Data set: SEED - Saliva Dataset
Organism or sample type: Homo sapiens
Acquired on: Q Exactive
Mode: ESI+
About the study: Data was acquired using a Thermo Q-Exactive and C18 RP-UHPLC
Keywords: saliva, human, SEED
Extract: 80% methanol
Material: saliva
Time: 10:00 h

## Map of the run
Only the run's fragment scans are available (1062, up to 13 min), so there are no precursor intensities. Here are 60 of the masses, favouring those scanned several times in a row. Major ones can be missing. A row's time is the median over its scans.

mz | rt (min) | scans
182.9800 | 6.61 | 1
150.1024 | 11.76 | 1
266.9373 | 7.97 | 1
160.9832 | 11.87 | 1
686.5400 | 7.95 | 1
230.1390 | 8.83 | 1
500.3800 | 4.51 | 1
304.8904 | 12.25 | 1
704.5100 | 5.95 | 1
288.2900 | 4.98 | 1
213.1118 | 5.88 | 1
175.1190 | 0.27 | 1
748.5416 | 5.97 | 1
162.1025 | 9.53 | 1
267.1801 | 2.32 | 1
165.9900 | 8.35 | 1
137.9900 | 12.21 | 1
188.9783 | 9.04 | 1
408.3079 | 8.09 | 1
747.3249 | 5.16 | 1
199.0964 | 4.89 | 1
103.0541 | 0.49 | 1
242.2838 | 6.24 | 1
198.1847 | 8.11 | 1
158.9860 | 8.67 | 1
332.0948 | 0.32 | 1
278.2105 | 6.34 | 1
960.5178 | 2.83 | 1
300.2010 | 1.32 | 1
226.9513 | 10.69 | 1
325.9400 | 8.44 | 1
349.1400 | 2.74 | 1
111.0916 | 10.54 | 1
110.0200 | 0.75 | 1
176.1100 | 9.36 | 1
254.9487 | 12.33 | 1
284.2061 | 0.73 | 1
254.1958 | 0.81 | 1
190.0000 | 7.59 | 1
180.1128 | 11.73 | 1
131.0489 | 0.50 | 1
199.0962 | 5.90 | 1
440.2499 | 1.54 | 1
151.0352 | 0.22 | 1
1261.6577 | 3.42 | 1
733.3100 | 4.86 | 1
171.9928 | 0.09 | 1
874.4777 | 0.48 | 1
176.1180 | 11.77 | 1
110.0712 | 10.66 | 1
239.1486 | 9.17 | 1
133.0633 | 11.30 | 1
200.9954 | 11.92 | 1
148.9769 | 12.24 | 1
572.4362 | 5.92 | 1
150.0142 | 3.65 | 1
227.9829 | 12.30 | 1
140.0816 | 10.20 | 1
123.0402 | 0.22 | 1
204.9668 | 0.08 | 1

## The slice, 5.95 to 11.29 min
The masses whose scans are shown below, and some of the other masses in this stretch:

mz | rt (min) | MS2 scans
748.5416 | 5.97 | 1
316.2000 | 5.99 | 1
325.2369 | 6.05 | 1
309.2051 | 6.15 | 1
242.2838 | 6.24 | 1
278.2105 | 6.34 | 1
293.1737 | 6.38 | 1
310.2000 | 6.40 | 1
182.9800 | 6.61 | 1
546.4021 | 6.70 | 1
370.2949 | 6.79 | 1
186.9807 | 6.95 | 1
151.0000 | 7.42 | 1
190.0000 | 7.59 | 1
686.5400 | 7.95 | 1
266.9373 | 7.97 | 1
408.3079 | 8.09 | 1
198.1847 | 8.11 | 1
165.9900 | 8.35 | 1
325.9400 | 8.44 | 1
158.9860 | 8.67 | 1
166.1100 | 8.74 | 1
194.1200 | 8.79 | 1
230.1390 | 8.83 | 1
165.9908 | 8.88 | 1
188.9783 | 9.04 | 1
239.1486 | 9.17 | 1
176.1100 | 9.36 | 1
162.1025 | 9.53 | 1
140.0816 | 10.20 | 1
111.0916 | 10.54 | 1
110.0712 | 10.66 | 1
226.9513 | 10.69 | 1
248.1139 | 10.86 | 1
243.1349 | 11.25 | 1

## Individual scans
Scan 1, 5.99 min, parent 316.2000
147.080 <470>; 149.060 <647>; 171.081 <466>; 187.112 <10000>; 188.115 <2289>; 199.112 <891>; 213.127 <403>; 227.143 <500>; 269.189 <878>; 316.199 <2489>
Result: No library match. Tentative formulas, best first: C18H26N3O2+ 0.26.

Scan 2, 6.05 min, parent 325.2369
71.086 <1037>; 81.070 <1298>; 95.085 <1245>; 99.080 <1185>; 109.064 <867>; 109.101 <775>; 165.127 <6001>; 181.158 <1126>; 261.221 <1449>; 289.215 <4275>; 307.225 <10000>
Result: Ion C19H33O4+, likely [M+H]+ of C19H32O4; structure open. Estimated probability 0.91.
Peak formulas, by exact mass:
- 307.225 C19H31O3+ (loss of H2O)
- 289.215 C19H29O2+ (loss of 2 H2O)
- 261.221 C18H29O+ (loss of CH2O2 + H2O)
- 181.158 C12H21O+
- 165.127 C11H17O+
- 109.101 C8H13+
- 109.064 C7H9O+
- 99.080 C6H11O+
- 95.085 C7H11+
- 81.070 C6H9+
- 71.086 C5H11+

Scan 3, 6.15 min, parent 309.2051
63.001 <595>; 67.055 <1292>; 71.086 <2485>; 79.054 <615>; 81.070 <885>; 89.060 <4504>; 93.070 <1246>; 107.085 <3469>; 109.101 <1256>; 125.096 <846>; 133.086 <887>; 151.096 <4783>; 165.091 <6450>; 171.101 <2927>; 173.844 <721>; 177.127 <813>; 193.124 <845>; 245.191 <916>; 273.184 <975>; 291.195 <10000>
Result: Best ion formula, uncertain: C18H29O4+. Estimated probability 0.56.
Peak formulas, by exact mass:
- 291.195 C18H27O3+ (loss of H2O)
- 273.184 C18H25O2+ (loss of 2 H2O)
- 245.191 C17H25O+ (loss of CH2O2 + H2O)
- 177.127 C12H17O+
- 171.101 C9H15O3+
- 165.091 C10H13O2+
- 151.096 C6H15O4+
- 125.096 C8H13O+
- 109.101 C8H13+
- 107.085 C8H11+
- 93.070 C7H9+
- 81.070 C6H9+
- 79.054 C6H7+
- 71.086 C5H11+
- 67.055 C5H7+

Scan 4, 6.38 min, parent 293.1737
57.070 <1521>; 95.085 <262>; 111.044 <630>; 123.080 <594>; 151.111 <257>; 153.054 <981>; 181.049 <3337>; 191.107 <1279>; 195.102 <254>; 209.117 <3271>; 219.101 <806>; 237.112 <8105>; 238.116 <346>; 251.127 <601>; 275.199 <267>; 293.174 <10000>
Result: Composition C17H25O4+; not identified further. Estimated probability 0.99.
Peak formulas, by exact mass:
- 293.174 precursor
- 251.127 C14H19O4+ (loss of C3H6)
- 237.112 C13H17O4+ (loss of C4H8)
- 219.101 C13H15O3+ (loss of C4H10O)
- 209.117 C12H17O3+ (loss of C5H8O)
- 191.107 C12H15O2+
- 181.049 C9H9O4+
- 153.054 C8H9O3+
- 123.080 C8H11O+
- 111.044 C6H7O2+
- 57.070 C4H9+

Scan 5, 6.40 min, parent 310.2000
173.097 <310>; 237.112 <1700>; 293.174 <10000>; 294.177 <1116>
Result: Ion C17H28NO4+, likely [M+NH4]+ of C17H24O4; structure open. Estimated probability 0.95.
Peak formulas, by exact mass:
- 293.174 C17H25O4+ (loss of NH3)
- 237.112 C13H17O4+ (loss of C4H11N)

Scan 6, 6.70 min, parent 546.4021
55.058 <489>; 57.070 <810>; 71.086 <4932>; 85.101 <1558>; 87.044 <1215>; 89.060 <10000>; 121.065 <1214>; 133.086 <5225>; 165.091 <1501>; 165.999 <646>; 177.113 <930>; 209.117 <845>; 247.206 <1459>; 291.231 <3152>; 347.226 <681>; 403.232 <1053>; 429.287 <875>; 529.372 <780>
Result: Ion C29H56NO8+, likely [M+NH4]+ of C29H52O8; structure open. Estimated probability 0.97. Class: Phenol ethers.
Peak formulas, by exact mass:
- 529.372 C29H53O8+ (loss of NH3)
- 403.232 C20H35O8+
- 291.231 C19H31O2+
- 247.206 C17H27O+
- 209.117 C12H17O3+
- 165.091 C10H13O2+
- 121.065 C8H9O+
- 87.044 C4H7O2+
- 85.101 C6H13+
- 71.086 C5H11+
- 57.070 C4H9+
Ranked candidates for C29H52O8 [M+NH4]+:
- CCCCCCCCCc1ccc(OCCOCCOCCOCCOCCOCCOCCO)cc1 49%
- CCCCCCC(C)(C)c1ccc(OCCOCCOCCOCCOCCOCCOCCO)cc1 6%
- CCC(C)CCC(CC)c1ccc(OCCOCCOCCOCCOCCOCCOCCO)cc1 5%
- CC(C)CCCCCCc1ccc(OCCOCCOCCOCCOCCOCCOCCO)cc1 3%
- not listed 37%

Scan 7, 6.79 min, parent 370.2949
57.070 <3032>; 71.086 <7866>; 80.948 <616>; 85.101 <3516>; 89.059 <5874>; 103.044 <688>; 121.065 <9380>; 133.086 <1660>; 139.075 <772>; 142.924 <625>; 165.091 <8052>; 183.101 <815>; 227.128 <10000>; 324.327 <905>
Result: Ion C21H40NO4+, likely [M+NH4]+ of C21H36O4; structure open. Estimated probability 0.97.
Peak formulas, by exact mass:
- 227.128 C12H19O4+
- 183.101 C10H15O3+
- 165.091 C10H13O2+
- 139.075 C8H11O2+
- 121.065 C8H9O+
- 85.101 C6H13+
- 71.086 C5H11+
- 57.070 C4H9+

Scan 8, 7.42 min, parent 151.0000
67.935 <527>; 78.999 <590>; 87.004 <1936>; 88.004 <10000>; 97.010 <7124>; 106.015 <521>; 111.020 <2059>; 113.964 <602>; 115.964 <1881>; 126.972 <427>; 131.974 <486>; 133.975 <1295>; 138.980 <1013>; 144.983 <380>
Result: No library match. Formula: undetermined. Precursor loses NH3 to 133.975, H2O + NH3 to 115.964.

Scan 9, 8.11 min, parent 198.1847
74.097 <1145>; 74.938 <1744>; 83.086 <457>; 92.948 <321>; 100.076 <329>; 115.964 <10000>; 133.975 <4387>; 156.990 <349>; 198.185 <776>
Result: Best ion formula, uncertain: C12H24NO+. This scan alone may not settle the call. Much of the strong signal is not assigned to this ion.

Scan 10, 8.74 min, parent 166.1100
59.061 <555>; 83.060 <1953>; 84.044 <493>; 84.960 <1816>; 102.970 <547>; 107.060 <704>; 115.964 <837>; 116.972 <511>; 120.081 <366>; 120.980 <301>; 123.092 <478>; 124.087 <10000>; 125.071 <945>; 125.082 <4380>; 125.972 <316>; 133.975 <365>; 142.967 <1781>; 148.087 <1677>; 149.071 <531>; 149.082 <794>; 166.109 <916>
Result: Composition C7H12N5+; not identified further. Estimated probability 0.90.
Peak formulas, by exact mass:
- 166.109 precursor
- 149.082 C7H9N4+ (loss of NH3)
- 125.082 C5H9N4+ (loss of C2H3N)
- 124.087 C6H10N3+ (loss of CH2N2)
- 107.060 C6H7N2+ (loss of CH5N3)
- 83.060 C4H7N2+ (loss of C3H5N3)
- 59.061 C2H7N2+

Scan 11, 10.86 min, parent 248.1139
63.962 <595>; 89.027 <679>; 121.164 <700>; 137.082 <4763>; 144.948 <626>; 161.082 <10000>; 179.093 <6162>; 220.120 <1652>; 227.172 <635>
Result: Best ion formula, uncertain: C11H14N5O2+. Estimated probability 0.61.
Peak formulas, by exact mass:
- 220.120 C10H14N5O+ (loss of CO)
- 179.093 C8H11N4O+ (loss of C3H3NO)
- 161.082 C8H9N4+ (loss of C3H5NO2)
- 137.082 C6H9N4+

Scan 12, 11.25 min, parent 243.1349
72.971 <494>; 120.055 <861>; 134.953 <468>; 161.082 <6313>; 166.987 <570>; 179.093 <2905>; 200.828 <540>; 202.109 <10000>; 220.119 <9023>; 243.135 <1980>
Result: Composition C12H15N6+; not identified further. This ion alone may not settle the call. Estimated probability 0.98.
Peak formulas, by exact mass:
- 243.135 precursor
- 202.109 C10H12N5+ (loss of C2H3N)
- 161.082 C8H9N4+ (loss of C4H6N2)
- 120.055 C6H6N3+

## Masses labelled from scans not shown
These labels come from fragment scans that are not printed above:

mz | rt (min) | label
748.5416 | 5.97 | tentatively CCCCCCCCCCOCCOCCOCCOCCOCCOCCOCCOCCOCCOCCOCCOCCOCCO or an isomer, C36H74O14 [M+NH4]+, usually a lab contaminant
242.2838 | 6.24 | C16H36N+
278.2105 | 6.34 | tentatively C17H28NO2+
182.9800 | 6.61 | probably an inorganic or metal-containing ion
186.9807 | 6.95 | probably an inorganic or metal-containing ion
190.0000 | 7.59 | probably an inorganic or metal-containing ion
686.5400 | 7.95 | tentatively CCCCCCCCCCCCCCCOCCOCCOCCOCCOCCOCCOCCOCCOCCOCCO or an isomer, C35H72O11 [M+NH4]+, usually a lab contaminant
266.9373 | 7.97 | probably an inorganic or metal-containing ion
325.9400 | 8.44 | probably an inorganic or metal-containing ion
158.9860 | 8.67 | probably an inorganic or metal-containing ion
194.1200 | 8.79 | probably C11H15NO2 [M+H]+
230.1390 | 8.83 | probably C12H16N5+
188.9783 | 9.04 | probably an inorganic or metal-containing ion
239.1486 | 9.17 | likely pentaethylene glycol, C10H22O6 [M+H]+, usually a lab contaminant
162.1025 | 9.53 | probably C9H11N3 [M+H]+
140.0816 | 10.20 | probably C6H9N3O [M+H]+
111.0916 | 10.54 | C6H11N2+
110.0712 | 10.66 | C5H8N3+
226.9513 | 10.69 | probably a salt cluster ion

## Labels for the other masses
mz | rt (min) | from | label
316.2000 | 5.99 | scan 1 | unknown
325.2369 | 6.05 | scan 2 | probably C19H32O4 [M+H]+
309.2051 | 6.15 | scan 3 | tentatively C18H29O4+
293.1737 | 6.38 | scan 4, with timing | probably [M+H]+ of the molecule that gives 310.2000 (C17H24O4)
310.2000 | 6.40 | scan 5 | probably C17H24O4 [M+NH4]+
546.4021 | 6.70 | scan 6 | probably C29H52O8 [M+NH4]+
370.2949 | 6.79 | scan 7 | probably C21H36O4 [M+NH4]+
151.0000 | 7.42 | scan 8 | unknown
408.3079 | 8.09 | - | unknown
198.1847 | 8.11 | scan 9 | tentatively C12H24NO+ (the spectrum may be mixed)
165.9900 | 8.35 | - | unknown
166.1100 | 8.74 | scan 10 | C7H12N5+
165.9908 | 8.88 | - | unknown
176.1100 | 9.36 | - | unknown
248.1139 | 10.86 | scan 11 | tentatively C11H14N5O2+
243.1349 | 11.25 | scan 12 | probably C12H15N6+

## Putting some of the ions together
- At 6.40 min, 2 masses probably come from one molecule, C17H24O4: 310.2000 [M+NH4]+ and 293.1737 [M+H]+.